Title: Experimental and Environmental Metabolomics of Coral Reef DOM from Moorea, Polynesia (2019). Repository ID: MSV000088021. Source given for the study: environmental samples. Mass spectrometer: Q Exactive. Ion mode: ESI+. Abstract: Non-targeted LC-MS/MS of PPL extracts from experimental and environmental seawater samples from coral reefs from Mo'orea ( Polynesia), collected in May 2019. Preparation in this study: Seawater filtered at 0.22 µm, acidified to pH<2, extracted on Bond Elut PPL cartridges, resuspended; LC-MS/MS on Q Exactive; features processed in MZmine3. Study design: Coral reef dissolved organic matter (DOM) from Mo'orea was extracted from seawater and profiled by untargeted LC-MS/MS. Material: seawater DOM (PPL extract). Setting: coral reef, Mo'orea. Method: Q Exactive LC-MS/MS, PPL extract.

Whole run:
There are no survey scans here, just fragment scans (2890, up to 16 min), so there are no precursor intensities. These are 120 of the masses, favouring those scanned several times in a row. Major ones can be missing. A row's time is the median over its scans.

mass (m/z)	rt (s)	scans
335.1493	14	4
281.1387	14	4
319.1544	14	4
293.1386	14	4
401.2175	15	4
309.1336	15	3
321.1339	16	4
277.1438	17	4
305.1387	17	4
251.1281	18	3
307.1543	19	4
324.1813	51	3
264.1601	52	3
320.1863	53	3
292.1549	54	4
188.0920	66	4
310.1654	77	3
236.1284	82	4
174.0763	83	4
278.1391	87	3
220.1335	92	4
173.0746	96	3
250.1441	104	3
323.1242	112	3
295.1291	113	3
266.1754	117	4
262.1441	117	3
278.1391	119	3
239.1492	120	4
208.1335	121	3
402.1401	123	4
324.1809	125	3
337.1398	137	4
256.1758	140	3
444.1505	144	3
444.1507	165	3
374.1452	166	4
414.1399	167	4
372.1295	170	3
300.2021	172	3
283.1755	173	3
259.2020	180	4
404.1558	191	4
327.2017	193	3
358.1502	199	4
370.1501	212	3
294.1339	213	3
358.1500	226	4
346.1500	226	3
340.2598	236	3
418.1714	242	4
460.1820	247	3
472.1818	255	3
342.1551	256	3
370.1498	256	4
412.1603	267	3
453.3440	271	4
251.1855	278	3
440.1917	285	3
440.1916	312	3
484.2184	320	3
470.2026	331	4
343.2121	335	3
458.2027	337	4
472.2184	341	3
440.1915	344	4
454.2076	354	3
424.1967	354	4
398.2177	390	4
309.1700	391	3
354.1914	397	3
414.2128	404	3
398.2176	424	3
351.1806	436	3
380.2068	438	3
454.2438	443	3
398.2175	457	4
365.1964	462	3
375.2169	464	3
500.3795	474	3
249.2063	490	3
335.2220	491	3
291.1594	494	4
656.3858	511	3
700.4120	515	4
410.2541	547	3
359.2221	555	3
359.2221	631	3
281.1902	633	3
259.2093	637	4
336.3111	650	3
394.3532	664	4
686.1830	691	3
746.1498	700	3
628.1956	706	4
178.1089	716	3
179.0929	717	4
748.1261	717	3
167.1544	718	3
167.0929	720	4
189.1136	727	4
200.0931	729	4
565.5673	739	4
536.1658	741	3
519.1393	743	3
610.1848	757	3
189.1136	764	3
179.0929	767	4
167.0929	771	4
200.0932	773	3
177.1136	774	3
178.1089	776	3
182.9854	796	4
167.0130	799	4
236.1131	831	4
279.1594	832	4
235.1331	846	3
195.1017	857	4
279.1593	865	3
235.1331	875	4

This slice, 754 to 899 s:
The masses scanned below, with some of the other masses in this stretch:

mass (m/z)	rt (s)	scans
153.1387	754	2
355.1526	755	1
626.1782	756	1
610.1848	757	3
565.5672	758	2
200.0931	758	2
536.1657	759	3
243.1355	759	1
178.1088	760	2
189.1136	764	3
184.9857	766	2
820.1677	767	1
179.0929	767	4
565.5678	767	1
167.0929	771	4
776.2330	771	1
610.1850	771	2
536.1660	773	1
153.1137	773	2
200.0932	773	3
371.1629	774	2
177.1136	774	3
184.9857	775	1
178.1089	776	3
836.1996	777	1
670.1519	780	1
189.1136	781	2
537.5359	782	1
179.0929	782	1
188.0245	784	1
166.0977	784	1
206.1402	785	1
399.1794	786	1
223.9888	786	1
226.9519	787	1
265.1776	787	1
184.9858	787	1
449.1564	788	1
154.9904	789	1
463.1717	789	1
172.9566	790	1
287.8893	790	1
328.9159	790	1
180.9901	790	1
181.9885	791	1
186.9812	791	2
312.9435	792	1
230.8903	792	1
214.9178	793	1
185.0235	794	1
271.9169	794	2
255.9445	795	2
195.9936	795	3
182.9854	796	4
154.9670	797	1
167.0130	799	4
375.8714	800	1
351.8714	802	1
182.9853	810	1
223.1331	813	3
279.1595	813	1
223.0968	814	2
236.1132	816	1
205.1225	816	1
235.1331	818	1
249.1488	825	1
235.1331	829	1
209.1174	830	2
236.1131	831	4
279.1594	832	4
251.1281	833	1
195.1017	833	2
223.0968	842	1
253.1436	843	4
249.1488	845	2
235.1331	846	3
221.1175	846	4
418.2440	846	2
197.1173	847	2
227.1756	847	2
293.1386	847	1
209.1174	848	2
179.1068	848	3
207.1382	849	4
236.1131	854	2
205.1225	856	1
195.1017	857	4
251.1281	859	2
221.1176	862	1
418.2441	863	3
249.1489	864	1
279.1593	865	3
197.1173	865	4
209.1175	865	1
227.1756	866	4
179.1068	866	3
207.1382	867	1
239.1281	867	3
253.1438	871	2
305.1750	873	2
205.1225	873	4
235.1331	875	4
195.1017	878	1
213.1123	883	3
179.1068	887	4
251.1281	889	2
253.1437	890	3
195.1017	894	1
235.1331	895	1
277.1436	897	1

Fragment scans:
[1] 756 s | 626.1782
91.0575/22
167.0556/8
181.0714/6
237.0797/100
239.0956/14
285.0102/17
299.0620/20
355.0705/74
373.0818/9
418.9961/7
Reads as siloxane background ion. Estimated probability 0.95.

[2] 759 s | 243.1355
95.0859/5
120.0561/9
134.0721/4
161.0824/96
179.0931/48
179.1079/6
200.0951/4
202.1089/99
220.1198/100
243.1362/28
Ion formula C12H15N6+; adduct and structure open. Another ion of the same compound would help confirm this. Estimated probability 0.97.
Peak assignments:
  243.1362 precursor
  202.1089 C10H12N5+ (C2H3N lost)
  161.0824 C8H9N4+ (C4H6N2 lost)
  134.0721 C7H8N3+ (C5H7N3 lost)
  120.0561 C6H6N3+ (C6H9N3 lost)
  95.0859 C7H11+ (C5H4N6 lost)

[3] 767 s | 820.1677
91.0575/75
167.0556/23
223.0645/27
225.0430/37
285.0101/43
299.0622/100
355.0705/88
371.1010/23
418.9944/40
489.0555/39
Reads as siloxane background ion. Estimated probability 0.95.

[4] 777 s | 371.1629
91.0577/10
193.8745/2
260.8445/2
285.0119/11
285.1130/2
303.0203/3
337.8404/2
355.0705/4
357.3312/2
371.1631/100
Reads as siloxane background ion. Estimated probability 0.95.

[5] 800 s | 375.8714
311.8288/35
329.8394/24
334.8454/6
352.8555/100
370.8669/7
Reads as inorganic or metal-containing ion. Estimated probability 0.80.

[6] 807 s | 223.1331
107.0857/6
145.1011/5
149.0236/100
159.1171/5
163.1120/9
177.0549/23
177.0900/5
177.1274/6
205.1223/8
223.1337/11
Ion C13H19O3+, likely [M+H]+ of C13H18O3; structure open. Much of the strong signal is not assigned to this ion.

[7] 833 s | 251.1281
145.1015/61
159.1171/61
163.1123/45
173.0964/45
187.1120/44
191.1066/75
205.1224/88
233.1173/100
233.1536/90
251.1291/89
Ion C14H19O4+, likely [M+H]+ of C14H18O4; structure open. Estimated probability 0.85.
Peak assignments:
  251.1291 precursor
  233.1173 C14H17O3+ (H2O lost)
  205.1224 C13H17O2+ (CH2O2 lost)
  191.1066 C12H15O2+ (C2H4O2 lost)
  187.1120 C13H15O+ (CH2O2 + H2O lost)
  173.0964 C12H13O+ (C2H6O3 lost)
  163.1123 C11H15O+ (C3H4O3 lost)
  159.1171 C12H15+ (C2H4O4 lost)

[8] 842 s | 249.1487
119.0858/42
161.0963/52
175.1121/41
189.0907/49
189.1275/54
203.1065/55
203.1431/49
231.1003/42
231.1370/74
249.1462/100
Precursor loses CH2O2 to 203.1431, C2H6O to 203.1065, C2H4O2 to 189.1275. By mass alone: 119.0858 C9H11+.

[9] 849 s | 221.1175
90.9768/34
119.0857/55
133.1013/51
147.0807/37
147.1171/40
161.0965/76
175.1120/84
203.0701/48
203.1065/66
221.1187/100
Ion formula C13H17O3+; adduct and structure open. Estimated probability 1.00.
Peak assignments:
  221.1187 precursor
  203.1065 C13H15O2+ (H2O lost)
  175.1120 C12H15O+ (CH2O2 lost)
  161.0965 C11H13O+ (C2H4O2 lost)
  147.1171 C11H15+ (C2H2O3 lost)
  147.0807 C10H11O+ (C3H6O2 lost)
  133.1013 C10H13+ (C3H4O3 lost)
  119.0857 C9H11+ (C4H6O3 lost)

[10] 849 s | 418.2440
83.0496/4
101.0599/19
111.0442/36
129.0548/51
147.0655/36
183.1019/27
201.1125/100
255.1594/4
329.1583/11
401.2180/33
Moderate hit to (AA-BD)2 cylic, O=C1CCCCC(=O)OCCCCOC(=O)CCCCC(=O)OCCCCO1; C20H32O8 as [M+NH4]+. The formula is firmer than the structure.
Peak assignments:
  401.2180 C20H33O8+ (NH3 lost)
  255.1594 C14H23O4+ (C6H13NO4 lost)
  201.1125 C10H17O4+
  183.1019 C10H15O3+
  147.0655 C6H11O4+
  129.0548 C6H9O3+
  111.0442 C6H7O2+
  101.0599 C5H9O2+
  83.0496 C5H7O+

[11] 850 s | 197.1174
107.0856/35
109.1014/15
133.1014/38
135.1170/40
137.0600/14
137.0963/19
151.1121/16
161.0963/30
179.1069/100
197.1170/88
C11H16O3, seen as [M+H]+. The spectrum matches Loliolide, CC1(C)CC(O)CC2(C)OC(=O)C=C12 (MSI level 2). (Organoheterocyclic compounds > Benzofurans).
Peak assignments:
  197.1170 precursor
  179.1069 C11H15O2+ (H2O lost)
  161.0963 C11H13O+ (2 H2O lost)
  151.1121 C10H15O+ (CH2O2 lost)
  137.0963 C9H13O+ (C2H4O2 lost)
  137.0600 C8H9O2+ (C3H8O lost)
  135.1170 C10H15+ (CH2O3 lost)
  133.1014 C10H13+ (CH2O2 + H2O lost)
  109.1014 C8H13+ (C3H4O3 lost)
  107.0856 C8H11+ (C3H6O3 lost)

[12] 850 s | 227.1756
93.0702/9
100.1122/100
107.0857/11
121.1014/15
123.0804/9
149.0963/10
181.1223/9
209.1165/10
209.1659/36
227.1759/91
Ion formula C12H23N2O2+; adduct and structure open. Estimated probability 0.97.
Peak assignments:
  227.1759 precursor
  209.1659 C12H21N2O+ (H2O lost)
  181.1223 C11H17O2+ (CH6N2 lost)
  149.0963 C10H13O+
  123.0804 C8H11O+ (C4H12N2O lost)
  121.1014 C9H13+ (C3H10N2O2 lost)
  107.0857 C8H11+ (C4H12N2O2 lost)
  100.1122 C6H14N+ (C6H9NO2 lost)
  93.0702 C7H9+ (C5H14N2O2 lost)

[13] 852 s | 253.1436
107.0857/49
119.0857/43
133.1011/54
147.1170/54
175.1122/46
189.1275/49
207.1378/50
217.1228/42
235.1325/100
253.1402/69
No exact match. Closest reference: artemisinin, CC1CCC2C(C)C(=O)OC3OC4(C)CCC1C32OO4 ([M+H-H2O]+ 265.1434), shifted by -12.0000 (-C). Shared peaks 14, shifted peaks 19. That gives C14H21O4+. Treat the relationship as a lead only.
Peak assignments:
  235.1325 C14H19O3+ (H2O lost)
  217.1228 C14H17O2+ (2 H2O lost)
  207.1378 C13H19O2+ (CH2O2 lost)
  189.1275 C13H17O+ (CH2O2 + H2O lost)
  175.1122 C12H15O+ (C2H6O3 lost)
  147.1170 C11H15+ (C3H6O4 lost)
  133.1011 C10H13+ (C4H8O4 lost)
  119.0857 C9H11+ (C5H10O4 lost)
  107.0857 C8H11+ (C6H10O4 lost)

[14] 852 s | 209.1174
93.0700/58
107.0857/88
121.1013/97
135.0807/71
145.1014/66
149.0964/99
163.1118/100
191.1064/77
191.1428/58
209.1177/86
Ion formula C12H17O3+; adduct and structure open. Estimated probability 0.99.
Peak assignments:
  209.1177 precursor
  191.1064 C12H15O2+ (H2O lost)
  163.1118 C11H15O+ (CH2O2 lost)
  149.0964 C10H13O+ (C2H4O2 lost)
  135.0807 C9H11O+ (C3H6O2 lost)
  121.1013 C9H13+ (C3H4O3 lost)
  107.0857 C8H11+ (C4H6O3 lost)
  93.0700 C7H9+ (C5H8O3 lost)

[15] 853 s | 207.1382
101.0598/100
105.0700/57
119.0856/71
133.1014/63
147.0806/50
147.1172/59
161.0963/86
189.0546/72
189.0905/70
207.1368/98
Ion formula C13H19O2+; adduct and structure open. Estimated probability 1.00.
Peak assignments:
  207.1368 precursor
  161.0963 C11H13O+ (C2H6O lost)
  147.1172 C11H15+ (C2H4O2 lost)
  147.0806 C10H11O+ (C3H8O lost)
  133.1014 C10H13+ (C3H6O2 lost)
  119.0856 C9H11+ (C4H8O2 lost)
  105.0700 C8H9+ (C5H10O2 lost)
  101.0598 C5H9O2+ (C8H10 lost)

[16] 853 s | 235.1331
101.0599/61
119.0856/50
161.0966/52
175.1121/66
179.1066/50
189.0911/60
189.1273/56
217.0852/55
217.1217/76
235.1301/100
Ion formula C14H19O3+; adduct and structure open. Estimated probability 1.00.
Peak assignments:
  217.1217 C14H17O2+ (H2O lost)
  189.1273 C13H17O+ (CH2O2 lost)
  189.0911 C12H13O2+ (C2H6O lost)
  179.1066 C11H15O2+ (C3H4O lost)
  175.1121 C12H15O+ (C2H4O2 lost)
  161.0966 C11H13O+ (C3H6O2 lost)
  119.0856 C9H11+ (C5H8O3 lost)
  101.0599 C5H9O2+ (C9H10O lost)

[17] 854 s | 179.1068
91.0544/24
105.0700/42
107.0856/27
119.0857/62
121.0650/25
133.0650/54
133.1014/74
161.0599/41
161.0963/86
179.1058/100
Ion formula C11H15O2+; adduct and structure open. Estimated probability 1.00.
Peak assignments:
  179.1058 precursor
  161.0963 C11H13O+ (H2O lost)
  133.1014 C10H13+ (CH2O2 lost)
  133.0650 C9H9O+ (C2H6O lost)
  121.0650 C8H9O+ (C3H6O lost)
  119.0857 C9H11+ (C2H4O2 lost)
  107.0856 C8H11+ (C3H4O2 lost)
  105.0700 C8H9+ (C3H6O2 lost)
  91.0544 C7H7+ (C4H8O2 lost)

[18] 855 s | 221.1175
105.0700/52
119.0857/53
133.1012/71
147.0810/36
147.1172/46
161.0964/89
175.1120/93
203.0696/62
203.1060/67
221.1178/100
Ion formula C13H17O3+; adduct and structure open. Estimated probability 1.00.
Peak assignments:
  221.1178 precursor
  203.1060 C13H15O2+ (H2O lost)
  175.1120 C12H15O+ (CH2O2 lost)
  161.0964 C11H13O+ (C2H4O2 lost)
  147.1172 C11H15+ (C2H2O3 lost)
  147.0810 C10H11O+ (C3H6O2 lost)
  133.1012 C10H13+ (C3H4O3 lost)
  119.0857 C9H11+ (C4H6O3 lost)
  105.0700 C8H9+ (C5H8O3 lost)

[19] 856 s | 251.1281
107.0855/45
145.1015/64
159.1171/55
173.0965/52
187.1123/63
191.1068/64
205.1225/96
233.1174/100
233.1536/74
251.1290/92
Ion C14H19O4+, likely [M+H]+ of C14H18O4; structure open. Estimated probability 0.85.
Peak assignments:
  251.1290 precursor
  233.1174 C14H17O3+ (H2O lost)
  205.1225 C13H17O2+ (CH2O2 lost)
  191.1068 C12H15O2+ (C2H4O2 lost)
  187.1123 C13H15O+ (CH2O2 + H2O lost)
  173.0965 C12H13O+ (C2H6O3 lost)
  159.1171 C12H15+ (C2H4O4 lost)
  107.0855 C8H11+ (C6H8O4 lost)

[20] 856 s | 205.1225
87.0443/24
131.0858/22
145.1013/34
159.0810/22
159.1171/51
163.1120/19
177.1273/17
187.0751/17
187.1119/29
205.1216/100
Ion formula C13H17O2+; adduct and structure open. Estimated probability 1.00.
Peak assignments:
  205.1216 precursor
  187.1119 C13H15O+ (H2O lost)
  177.1273 C12H17O+ (CO lost)
  163.1120 C11H15O+ (C2H2O lost)
  159.1171 C12H15+ (CH2O2 lost)
  159.0810 C11H11O+ (C2H6O lost)
  131.0858 C10H11+ (C3H6O2 lost)
  87.0443 C4H7O2+ (C9H10 lost)

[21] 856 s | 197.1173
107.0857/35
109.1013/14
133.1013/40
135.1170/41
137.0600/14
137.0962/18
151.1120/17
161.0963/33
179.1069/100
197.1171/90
Level 2: Loliolide | C11H16O3 | [M+H]+ | CC1(C)CC(O)CC2(C)OC(=O)C=C12. Class: Organoheterocyclic compounds / Benzofurans.
Peak assignments:
  197.1171 precursor
  179.1069 C11H15O2+ (H2O lost)
  161.0963 C11H13O+ (2 H2O lost)
  151.1120 C10H15O+ (CH2O2 lost)
  137.0962 C9H13O+ (C2H4O2 lost)
  137.0600 C8H9O2+ (C3H8O lost)
  135.1170 C10H15+ (CH2O3 lost)
  133.1013 C10H13+ (CH2O2 + H2O lost)
  109.1013 C8H13+ (C3H4O3 lost)
  107.0857 C8H11+ (C3H6O3 lost)

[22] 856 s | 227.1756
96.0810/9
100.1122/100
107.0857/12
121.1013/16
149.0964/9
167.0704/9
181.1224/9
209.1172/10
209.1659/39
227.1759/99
Ion formula C12H23N2O2+; adduct and structure open. Estimated probability 0.97.
Peak assignments:
  227.1759 precursor
  209.1659 C12H21N2O+ (H2O lost)
  181.1224 C11H17O2+ (CH6N2 lost)
  149.0964 C10H13O+
  121.1013 C9H13+ (C3H10N2O2 lost)
  107.0857 C8H11+ (C4H12N2O2 lost)
  100.1122 C6H14N+ (C6H9NO2 lost)
  96.0810 C6H10N+ (C6H13NO2 lost)

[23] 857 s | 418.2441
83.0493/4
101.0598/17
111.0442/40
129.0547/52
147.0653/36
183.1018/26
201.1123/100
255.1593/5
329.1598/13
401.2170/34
Formula C20H32O8, ion [M+NH4]+. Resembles (AA-BD)2 cylic (O=C1CCCCC(=O)OCCCCOC(=O)CCCCC(=O)OCCCCO1) but not peak for peak; possibly an isomer.
Peak assignments:
  401.2170 C20H33O8+ (NH3 lost)
  255.1593 C14H23O4+ (C6H13NO4 lost)
  201.1123 C10H17O4+
  183.1018 C10H15O3+
  147.0653 C6H11O4+
  129.0547 C6H9O3+
  111.0442 C6H7O2+
  101.0598 C5H9O2+
  83.0493 C5H7O+

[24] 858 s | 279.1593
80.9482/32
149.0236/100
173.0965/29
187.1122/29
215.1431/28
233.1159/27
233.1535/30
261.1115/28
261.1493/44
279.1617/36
Ion C16H23O4+, likely [M+H]+ of C16H22O4; structure open. Estimated probability 0.93.
Peak assignments:
  279.1617 precursor
  261.1493 C16H21O3+ (H2O lost)
  233.1535 C15H21O2+ (CH2O2 lost)
  215.1431 C15H19O+ (CH2O2 + H2O lost)
  187.1122 C13H15O+ (C3H8O3 lost)
  173.0965 C12H13O+ (C4H10O3 lost)
  149.0236 C8H5O3+ (C8H18O lost)
Possible structures for C16H22O4 [M+H]+ (probability):
  Dibutyl phthalate, CCCCOC(=O)c1ccccc1C(=O)OCCCC 0.16
  none of these 0.84

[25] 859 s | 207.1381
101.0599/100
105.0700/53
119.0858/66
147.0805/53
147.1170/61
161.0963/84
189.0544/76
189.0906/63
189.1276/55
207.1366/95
Precursor loses H2O to 189.1276, C2H6O to 161.0963, C2H4O2 to 147.1170. By mass alone: 147.1170 C11H15+, 119.0858 C9H11+, 105.0700 C8H9+, 101.0599 C5H9O2+.

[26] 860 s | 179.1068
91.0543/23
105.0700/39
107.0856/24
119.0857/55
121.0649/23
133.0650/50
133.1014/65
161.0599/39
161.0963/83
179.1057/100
Ion formula C11H15O2+; adduct and structure open. Estimated probability 1.00.
Peak assignments:
  179.1057 precursor
  161.0963 C11H13O+ (H2O lost)
  133.1014 C10H13+ (CH2O2 lost)
  133.0650 C9H9O+ (C2H6O lost)
  121.0649 C8H9O+ (C3H6O lost)
  119.0857 C9H11+ (C2H4O2 lost)
  107.0856 C8H11+ (C3H4O2 lost)
  105.0700 C8H9+ (C3H6O2 lost)
  91.0543 C7H7+ (C4H8O2 lost)

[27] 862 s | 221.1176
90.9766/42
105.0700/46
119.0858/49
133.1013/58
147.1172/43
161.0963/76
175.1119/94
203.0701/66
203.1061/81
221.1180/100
Ion formula C13H17O3+; adduct and structure open. Estimated probability 1.00.
Peak assignments:
  221.1180 precursor
  203.1061 C13H15O2+ (H2O lost)
  175.1119 C12H15O+ (CH2O2 lost)
  161.0963 C11H13O+ (C2H4O2 lost)
  147.1172 C11H15+ (C2H2O3 lost)
  133.1013 C10H13+ (C3H4O3 lost)
  119.0858 C9H11+ (C4H6O3 lost)
  105.0700 C8H9+ (C5H8O3 lost)

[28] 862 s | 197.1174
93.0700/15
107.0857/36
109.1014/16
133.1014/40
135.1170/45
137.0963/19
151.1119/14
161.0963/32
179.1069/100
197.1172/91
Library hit: Loliolide; C11H16O3; [M+H]+; CC1(C)CC(O)CC2(C)OC(=O)C=C12. Belongs to Benzofurans.
Peak assignments:
  197.1172 precursor
  179.1069 C11H15O2+ (H2O lost)
  161.0963 C11H13O+ (2 H2O lost)
  151.1119 C10H15O+ (CH2O2 lost)
  137.0963 C9H13O+ (C2H4O2 lost)
  135.1170 C10H15+ (CH2O3 lost)
  133.1014 C10H13+ (CH2O2 + H2O lost)
  109.1014 C8H13+ (C3H4O3 lost)
  107.0857 C8H11+ (C3H6O3 lost)
  93.0700 C7H9+ (C4H8O3 lost)

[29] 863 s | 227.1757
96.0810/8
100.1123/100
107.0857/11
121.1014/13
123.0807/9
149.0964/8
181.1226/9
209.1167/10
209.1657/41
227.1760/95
Ion formula C12H23N2O2+; adduct and structure open. Estimated probability 0.97.
Peak assignments:
  227.1760 precursor
  209.1657 C12H21N2O+ (H2O lost)
  181.1226 C11H17O2+ (CH6N2 lost)
  149.0964 C10H13O+
  123.0807 C8H11O+ (C4H12N2O lost)
  121.1014 C9H13+ (C3H10N2O2 lost)
  107.0857 C8H11+ (C4H12N2O2 lost)
  100.1123 C6H14N+ (C6H9NO2 lost)
  96.0810 C6H10N+ (C6H13NO2 lost)

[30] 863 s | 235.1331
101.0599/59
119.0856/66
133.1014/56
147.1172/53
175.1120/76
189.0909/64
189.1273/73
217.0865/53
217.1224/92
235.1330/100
Ion C14H19O3+, likely [M+H]+ of C14H18O3; structure open. Estimated probability 0.72.
Peak assignments:
  235.1330 precursor
  217.1224 C14H17O2+ (H2O lost)
  189.1273 C13H17O+ (CH2O2 lost)
  189.0909 C12H13O2+ (C2H6O lost)
  175.1120 C12H15O+ (C2H4O2 lost)
  147.1172 C11H15+ (C3H4O3 lost)
  133.1014 C10H13+ (C4H6O3 lost)
  119.0856 C9H11+ (C5H8O3 lost)
  101.0599 C5H9O2+ (C9H10O lost)

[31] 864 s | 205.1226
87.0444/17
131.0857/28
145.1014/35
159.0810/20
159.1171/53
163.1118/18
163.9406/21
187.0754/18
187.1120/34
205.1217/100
Ion formula C13H17O2+; adduct and structure open. Estimated probability 1.00.
Peak assignments:
  205.1217 precursor
  187.1120 C13H15O+ (H2O lost)
  163.1118 C11H15O+ (C2H2O lost)
  159.1171 C12H15+ (CH2O2 lost)
  159.0810 C11H11O+ (C2H6O lost)
  131.0857 C10H11+ (C3H6O2 lost)
  87.0444 C4H7O2+ (C9H10 lost)

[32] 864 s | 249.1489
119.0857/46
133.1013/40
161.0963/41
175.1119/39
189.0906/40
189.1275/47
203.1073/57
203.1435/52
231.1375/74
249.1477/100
Ion C15H21O3+, likely [M+H]+ of C15H20O3; structure open. Estimated probability 0.79. Class: Prenol lipids.
Peak assignments:
  249.1477 precursor
  231.1375 C15H19O2+ (H2O lost)
  203.1435 C14H19O+ (CH2O2 lost)
  203.1073 C13H15O2+ (C2H6O lost)
  189.1275 C13H17O+ (C2H4O2 lost)
  189.0906 C12H13O2+ (C3H8O lost)
  175.1119 C12H15O+ (C3H6O2 lost)
  161.0963 C11H13O+ (C4H8O2 lost)
  133.1013 C10H13+ (C5H8O3 lost)
  119.0857 C9H11+ (C6H10O3 lost)

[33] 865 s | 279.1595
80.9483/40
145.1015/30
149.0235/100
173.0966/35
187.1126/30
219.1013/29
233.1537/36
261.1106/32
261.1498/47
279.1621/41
Ion C16H23O4+, likely [M+H]+ of C16H22O4; structure open. Estimated probability 0.91.
Peak assignments:
  279.1621 precursor
  261.1498 C16H21O3+ (H2O lost)
  233.1537 C15H21O2+ (CH2O2 lost)
  219.1013 C13H15O3+ (C3H8O lost)
  187.1126 C13H15O+ (C3H8O3 lost)
  173.0966 C12H13O+ (C4H10O3 lost)
  149.0235 C8H5O3+ (C8H18O lost)
Possible structures for C16H22O4 [M+H]+ (probability):
  2,2,3,3-tetrakis(prop-2-enyl)butanedioic acid, C=CCC(CC=C)(C(=O)O)C(CC=C)(CC=C)C(=O)O 0.06
  Dibutyl phthalate, CCCCOC(=O)c1ccccc1C(=O)OCCCC 0.05
  none of these 0.89

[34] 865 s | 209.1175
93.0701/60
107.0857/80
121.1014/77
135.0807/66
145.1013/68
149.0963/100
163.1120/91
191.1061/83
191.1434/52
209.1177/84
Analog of 8-[3-oxo-2-[(E)-pent-2-enyl]cyclopenten-1-yl]octanoic acid (CCC=CCC1=C(CCCCCCCC(=O)O)CCC1=O); mass difference -84.0939, -C6H12. 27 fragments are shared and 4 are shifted. That gives C12H16O3 ([M+H]+). The link is tentative.
Peak assignments:
  209.1177 precursor
  191.1061 C12H15O2+ (H2O lost)
  163.1120 C11H15O+ (CH2O2 lost)
  149.0963 C10H13O+ (C2H4O2 lost)
  135.0807 C9H11O+ (C3H6O2 lost)
  121.1014 C9H13+ (C3H4O3 lost)
  107.0857 C8H11+ (C4H6O3 lost)
  93.0701 C7H9+ (C5H8O3 lost)

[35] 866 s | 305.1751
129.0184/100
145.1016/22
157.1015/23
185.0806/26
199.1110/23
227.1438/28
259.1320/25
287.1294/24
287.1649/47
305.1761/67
Ion formula C18H25O4+; adduct and structure open. Estimated probability 1.00.
Peak assignments:
  305.1761 precursor
  287.1649 C18H23O3+ (H2O lost)
  227.1438 C16H19O+ (C2H6O3 lost)
  199.1110 C14H15O+ (C4H10O3 lost)
  185.0806 C9H13O4+ (C9H12 lost)
  157.1015 C12H13+ (C6H12O4 lost)
  129.0184 C5H5O4+ (C13H20 lost)

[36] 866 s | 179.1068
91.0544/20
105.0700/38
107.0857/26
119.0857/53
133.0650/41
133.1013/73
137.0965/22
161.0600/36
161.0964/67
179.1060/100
Ion formula C11H15O2+; adduct and structure open. Estimated probability 1.00.
Peak assignments:
  179.1060 precursor
  161.0964 C11H13O+ (H2O lost)
  137.0965 C9H13O+ (C2H2O lost)
  133.1013 C10H13+ (CH2O2 lost)
  133.0650 C9H9O+ (C2H6O lost)
  119.0857 C9H11+ (C2H4O2 lost)
  107.0857 C8H11+ (C3H4O2 lost)
  105.0700 C8H9+ (C3H6O2 lost)
  91.0544 C7H7+ (C4H8O2 lost)

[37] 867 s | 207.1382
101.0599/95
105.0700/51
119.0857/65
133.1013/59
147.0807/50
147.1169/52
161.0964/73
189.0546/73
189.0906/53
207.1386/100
Ion formula C13H19O2+; adduct and structure open. Estimated probability 1.00.
Peak assignments:
  207.1386 precursor
  161.0964 C11H13O+ (C2H6O lost)
  147.1169 C11H15+ (C2H4O2 lost)
  147.0807 C10H11O+ (C3H8O lost)
  133.1013 C10H13+ (C3H6O2 lost)
  119.0857 C9H11+ (C4H8O2 lost)
  105.0700 C8H9+ (C5H10O2 lost)
  101.0599 C5H9O2+ (C8H10 lost)

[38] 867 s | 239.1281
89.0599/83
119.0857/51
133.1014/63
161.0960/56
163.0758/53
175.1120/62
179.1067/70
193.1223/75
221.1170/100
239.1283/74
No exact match. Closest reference: artemisinin, CC1CCC2C(C)C(=O)OC3OC4(C)CCC1C32OO4 ([M+H-H2O]+ 265.1434), shifted by -26.0157 (-C2H2). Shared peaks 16, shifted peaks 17. Ion formula C13H19O4+. Treat the relationship as a lead only.
Peak assignments:
  239.1283 precursor
  221.1170 C13H17O3+ (H2O lost)
  193.1223 C12H17O2+ (CH2O2 lost)
  179.1067 C11H15O2+ (C2H4O2 lost)
  175.1120 C12H15O+ (CH2O2 + H2O lost)
  163.0758 C10H11O2+ (C3H8O2 lost)
  161.0960 C11H13O+ (C2H6O3 lost)
  133.1014 C10H13+ (C3H6O4 lost)
  119.0857 C9H11+ (C4H8O4 lost)

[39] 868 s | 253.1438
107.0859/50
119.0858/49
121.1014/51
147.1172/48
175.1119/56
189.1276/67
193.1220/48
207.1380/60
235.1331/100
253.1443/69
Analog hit: artemisinin | CC1CCC2C(C)C(=O)OC3OC4(C)CCC1C32OO4 | [M+H-H2O]+ | delta -12.0000 | -C. 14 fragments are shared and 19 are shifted. Ion formula C14H21O4+. The scaffold is a hypothesis.
Peak assignments:
  253.1443 precursor
  235.1331 C14H19O3+ (H2O lost)
  207.1380 C13H19O2+ (CH2O2 lost)
  193.1220 C12H17O2+ (C2H4O2 lost)
  189.1276 C13H17O+ (CH2O2 + H2O lost)
  175.1119 C12H15O+ (C2H6O3 lost)
  147.1172 C11H15+ (C3H6O4 lost)
  121.1014 C9H13+ (C5H8O4 lost)
  119.0858 C9H11+ (C5H10O4 lost)
  107.0859 C8H11+ (C6H10O4 lost)

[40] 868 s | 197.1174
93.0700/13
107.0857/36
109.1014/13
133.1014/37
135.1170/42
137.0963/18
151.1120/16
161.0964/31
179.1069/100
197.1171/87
Neutral formula C11H16O3 ([M+H]+); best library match Loliolide, SMILES CC1(C)CC(O)CC2(C)OC(=O)C=C12. (Benzofurans).
Peak assignments:
  197.1171 precursor
  179.1069 C11H15O2+ (H2O lost)
  161.0964 C11H13O+ (2 H2O lost)
  151.1120 C10H15O+ (CH2O2 lost)
  137.0963 C9H13O+ (C2H4O2 lost)
  135.1170 C10H15+ (CH2O3 lost)
  133.1014 C10H13+ (CH2O2 + H2O lost)
  109.1014 C8H13+ (C3H4O3 lost)
  107.0857 C8H11+ (C3H6O3 lost)
  93.0700 C7H9+ (C4H8O3 lost)

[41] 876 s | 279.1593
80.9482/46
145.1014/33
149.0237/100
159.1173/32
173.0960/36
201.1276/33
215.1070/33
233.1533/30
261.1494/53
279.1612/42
Ion C16H23O4+, likely [M+H]+ of C16H22O4; structure open. Estimated probability 0.88.
Peak assignments:
  279.1612 precursor
  261.1494 C16H21O3+ (H2O lost)
  233.1533 C15H21O2+ (CH2O2 lost)
  215.1070 C14H15O2+
  201.1276 C14H17O+ (C2H6O3 lost)
  173.0960 C12H13O+ (C4H10O3 lost)
  159.1173 C12H15+ (C4H8O4 lost)
  149.0237 C8H5O3+ (C8H18O lost)

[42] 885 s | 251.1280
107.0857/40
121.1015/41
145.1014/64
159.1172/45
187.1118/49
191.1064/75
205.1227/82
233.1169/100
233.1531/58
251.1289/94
Ion C14H19O4+, likely [M+H]+ of C14H18O4; structure open. Estimated probability 0.84.
Peak assignments:
  251.1289 precursor
  233.1169 C14H17O3+ (H2O lost)
  205.1227 C13H17O2+ (CH2O2 lost)
  191.1064 C12H15O2+ (C2H4O2 lost)
  187.1118 C13H15O+ (CH2O2 + H2O lost)
  159.1172 C12H15+ (C2H4O4 lost)
  121.1015 C9H13+ (C5H6O4 lost)
  107.0857 C8H11+ (C6H8O4 lost)

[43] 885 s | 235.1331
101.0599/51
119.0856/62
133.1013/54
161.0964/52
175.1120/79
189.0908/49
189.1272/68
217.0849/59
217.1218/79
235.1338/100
Ion formula C14H19O3+; adduct and structure open. Estimated probability 1.00.
Peak assignments:
  235.1338 precursor
  217.1218 C14H17O2+ (H2O lost)
  189.1272 C13H17O+ (CH2O2 lost)
  189.0908 C12H13O2+ (C2H6O lost)
  175.1120 C12H15O+ (C2H4O2 lost)
  161.0964 C11H13O+ (C3H6O2 lost)
  133.1013 C10H13+ (C4H6O3 lost)
  119.0856 C9H11+ (C5H8O3 lost)
  101.0599 C5H9O2+ (C9H10O lost)

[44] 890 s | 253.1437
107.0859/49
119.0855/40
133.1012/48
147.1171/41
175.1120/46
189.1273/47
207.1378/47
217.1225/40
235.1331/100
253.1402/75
Level 3: related to the [M+H-H2O]+ ion of artemisinin, CC1CCC2C(C)C(=O)OC3OC4(C)CCC1C32OO4, with -C (-12.0000 Da). 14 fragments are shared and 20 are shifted. Ion formula C14H21O4+. Treat the relationship as a lead only.
Peak assignments:
  235.1331 C14H19O3+ (H2O lost)
  217.1225 C14H17O2+ (2 H2O lost)
  207.1378 C13H19O2+ (CH2O2 lost)
  189.1273 C13H17O+ (CH2O2 + H2O lost)
  175.1120 C12H15O+ (C2H6O3 lost)
  147.1171 C11H15+ (C3H6O4 lost)
  133.1012 C10H13+ (C4H8O4 lost)
  119.0855 C9H11+ (C5H10O4 lost)
  107.0859 C8H11+ (C6H10O4 lost)

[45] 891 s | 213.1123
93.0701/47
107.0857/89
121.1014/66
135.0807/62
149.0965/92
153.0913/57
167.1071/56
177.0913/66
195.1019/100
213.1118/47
Ion formula C11H17O4+; adduct and structure open. Estimated probability 1.00.
Peak assignments:
  213.1118 precursor
  195.1019 C11H15O3+ (H2O lost)
  177.0913 C11H13O2+ (2 H2O lost)
  167.1071 C10H15O2+ (CH2O2 lost)
  153.0913 C9H13O2+ (C2H4O2 lost)
  149.0965 C10H13O+ (CH2O2 + H2O lost)
  135.0807 C9H11O+ (C2H6O3 lost)
  121.1014 C9H13+ (C2H4O4 lost)
  107.0857 C8H11+ (C3H6O4 lost)
  93.0701 C7H9+ (C4H8O4 lost)

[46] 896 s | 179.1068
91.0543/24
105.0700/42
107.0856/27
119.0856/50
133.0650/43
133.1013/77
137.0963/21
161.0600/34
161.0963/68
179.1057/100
Ion formula C11H15O2+; adduct and structure open. Estimated probability 1.00.
Peak assignments:
  179.1057 precursor
  161.0963 C11H13O+ (H2O lost)
  137.0963 C9H13O+ (C2H2O lost)
  133.1013 C10H13+ (CH2O2 lost)
  133.0650 C9H9O+ (C2H6O lost)
  119.0856 C9H11+ (C2H4O2 lost)
  107.0856 C8H11+ (C3H4O2 lost)
  105.0700 C8H9+ (C3H6O2 lost)
  91.0543 C7H7+ (C4H8O2 lost)

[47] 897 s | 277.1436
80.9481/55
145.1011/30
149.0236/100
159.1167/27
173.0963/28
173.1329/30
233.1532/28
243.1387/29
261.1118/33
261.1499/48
Ion formula C16H21O4+; adduct and structure open. Estimated probability 0.99.
Peak assignments:
  261.1118 C15H17O4+ (CH4 lost)
  233.1532 C15H21O2+ (CO2 lost)
  173.1329 C13H17+ (C3H4O4 lost)
  173.0963 C12H13O+ (C4H8O3 lost)
  159.1167 C12H15+ (C4H6O4 lost)
  149.0236 C8H5O3+ (C8H16O lost)

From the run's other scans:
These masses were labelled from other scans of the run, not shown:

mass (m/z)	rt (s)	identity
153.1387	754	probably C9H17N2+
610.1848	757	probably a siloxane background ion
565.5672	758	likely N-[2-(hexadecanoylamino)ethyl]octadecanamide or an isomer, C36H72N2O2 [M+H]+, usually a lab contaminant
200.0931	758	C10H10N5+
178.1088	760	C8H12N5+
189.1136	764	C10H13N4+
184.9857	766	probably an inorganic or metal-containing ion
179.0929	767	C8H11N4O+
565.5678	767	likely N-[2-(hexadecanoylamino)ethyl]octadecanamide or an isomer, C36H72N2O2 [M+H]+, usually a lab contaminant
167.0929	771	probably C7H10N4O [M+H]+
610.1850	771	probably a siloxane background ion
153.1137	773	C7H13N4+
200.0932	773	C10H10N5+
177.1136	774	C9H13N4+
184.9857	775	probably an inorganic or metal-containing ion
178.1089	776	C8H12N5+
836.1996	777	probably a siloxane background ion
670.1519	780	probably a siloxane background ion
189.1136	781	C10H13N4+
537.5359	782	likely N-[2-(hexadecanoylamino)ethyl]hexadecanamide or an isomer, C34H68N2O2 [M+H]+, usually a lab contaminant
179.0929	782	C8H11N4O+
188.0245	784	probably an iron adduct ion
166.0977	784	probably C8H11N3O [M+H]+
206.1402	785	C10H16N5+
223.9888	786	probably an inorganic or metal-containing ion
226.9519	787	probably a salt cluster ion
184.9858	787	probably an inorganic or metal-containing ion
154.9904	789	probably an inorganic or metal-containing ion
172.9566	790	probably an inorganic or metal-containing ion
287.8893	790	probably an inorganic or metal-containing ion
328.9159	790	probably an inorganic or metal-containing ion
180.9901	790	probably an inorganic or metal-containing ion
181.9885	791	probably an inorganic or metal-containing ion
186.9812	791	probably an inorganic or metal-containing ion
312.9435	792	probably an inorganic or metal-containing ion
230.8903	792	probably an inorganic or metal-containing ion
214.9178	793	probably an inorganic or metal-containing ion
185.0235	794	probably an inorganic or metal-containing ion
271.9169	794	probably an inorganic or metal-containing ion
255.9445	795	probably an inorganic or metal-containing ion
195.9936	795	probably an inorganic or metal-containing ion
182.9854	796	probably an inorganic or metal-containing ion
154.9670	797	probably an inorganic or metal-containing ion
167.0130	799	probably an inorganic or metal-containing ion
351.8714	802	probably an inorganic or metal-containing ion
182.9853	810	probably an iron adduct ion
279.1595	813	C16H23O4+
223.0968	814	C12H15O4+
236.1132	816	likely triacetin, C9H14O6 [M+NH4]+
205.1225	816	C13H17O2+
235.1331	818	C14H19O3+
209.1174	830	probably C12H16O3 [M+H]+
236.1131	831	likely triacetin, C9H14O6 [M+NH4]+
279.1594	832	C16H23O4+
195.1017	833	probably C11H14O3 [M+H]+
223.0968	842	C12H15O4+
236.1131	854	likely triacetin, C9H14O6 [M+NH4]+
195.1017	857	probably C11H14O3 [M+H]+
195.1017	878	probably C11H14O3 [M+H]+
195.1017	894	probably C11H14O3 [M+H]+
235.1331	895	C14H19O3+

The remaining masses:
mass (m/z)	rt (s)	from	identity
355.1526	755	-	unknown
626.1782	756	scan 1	probably a siloxane background ion
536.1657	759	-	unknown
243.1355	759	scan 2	probably C12H15N6+
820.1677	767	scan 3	probably a siloxane background ion
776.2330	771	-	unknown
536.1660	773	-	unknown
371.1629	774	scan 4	probably a siloxane background ion
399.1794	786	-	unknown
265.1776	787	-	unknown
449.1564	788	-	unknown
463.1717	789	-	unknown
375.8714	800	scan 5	probably an inorganic or metal-containing ion
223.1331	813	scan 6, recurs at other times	probably C13H18O3 [M+H]+ (the spectrum may be mixed) (perhaps background, or a peak's tail)
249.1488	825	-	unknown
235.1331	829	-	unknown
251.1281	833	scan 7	probably C14H18O4 [M+H]+
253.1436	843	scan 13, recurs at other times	C14H21O4+ (perhaps background, or a peak's tail)
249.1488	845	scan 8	unknown
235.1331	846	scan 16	C14H19O3+
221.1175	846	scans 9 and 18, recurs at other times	C13H17O3+ (perhaps background, or a peak's tail)
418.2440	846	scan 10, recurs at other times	tentatively (AA-BD)2 cylic or an isomer, C20H32O8 [M+NH4]+, usually a lab contaminant (perhaps background, or a peak's tail)
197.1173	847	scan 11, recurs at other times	putatively Loliolide, C11H16O3 [M+H]+ (perhaps background, or a peak's tail)
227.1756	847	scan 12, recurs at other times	C12H23N2O2+ (perhaps background, or a peak's tail)
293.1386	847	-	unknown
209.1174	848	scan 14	C12H17O3+
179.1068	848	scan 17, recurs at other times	C11H15O2+ (perhaps background, or a peak's tail)
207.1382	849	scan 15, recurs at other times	C13H19O2+ (perhaps background, or a peak's tail)
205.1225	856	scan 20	C13H17O2+
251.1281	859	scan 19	probably C14H18O4 [M+H]+
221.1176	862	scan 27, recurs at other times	C13H17O3+ (perhaps background, or a peak's tail)
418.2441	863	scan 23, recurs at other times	tentatively (AA-BD)2 cylic or an isomer, C20H32O8 [M+NH4]+, usually a lab contaminant (perhaps background, or a peak's tail)
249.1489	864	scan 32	probably C15H20O3 [M+H]+
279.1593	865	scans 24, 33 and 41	probably C16H22O4 [M+H]+
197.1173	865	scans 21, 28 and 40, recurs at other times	putatively Loliolide, C11H16O3 [M+H]+ (perhaps background, or a peak's tail)
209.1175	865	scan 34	probably C12H16O3 [M+H]+
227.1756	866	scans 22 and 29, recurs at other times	C12H23N2O2+ (perhaps background, or a peak's tail)
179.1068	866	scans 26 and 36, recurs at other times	C11H15O2+ (perhaps background, or a peak's tail)
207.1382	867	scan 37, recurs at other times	C13H19O2+ (perhaps background, or a peak's tail)
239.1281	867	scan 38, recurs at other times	C13H19O4+ (perhaps background, or a peak's tail)
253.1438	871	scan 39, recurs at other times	C14H21O4+ (perhaps background, or a peak's tail)
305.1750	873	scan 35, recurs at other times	C18H25O4+ (perhaps background, or a peak's tail)
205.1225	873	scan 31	C13H17O2+
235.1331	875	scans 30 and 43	probably C14H18O3 [M+H]+
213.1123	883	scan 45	C11H17O4+
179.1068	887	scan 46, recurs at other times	C11H15O2+ (perhaps background, or a peak's tail)
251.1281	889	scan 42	probably C14H18O4 [M+H]+
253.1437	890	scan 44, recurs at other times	C14H21O4+ (perhaps background, or a peak's tail)
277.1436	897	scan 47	C16H21O4+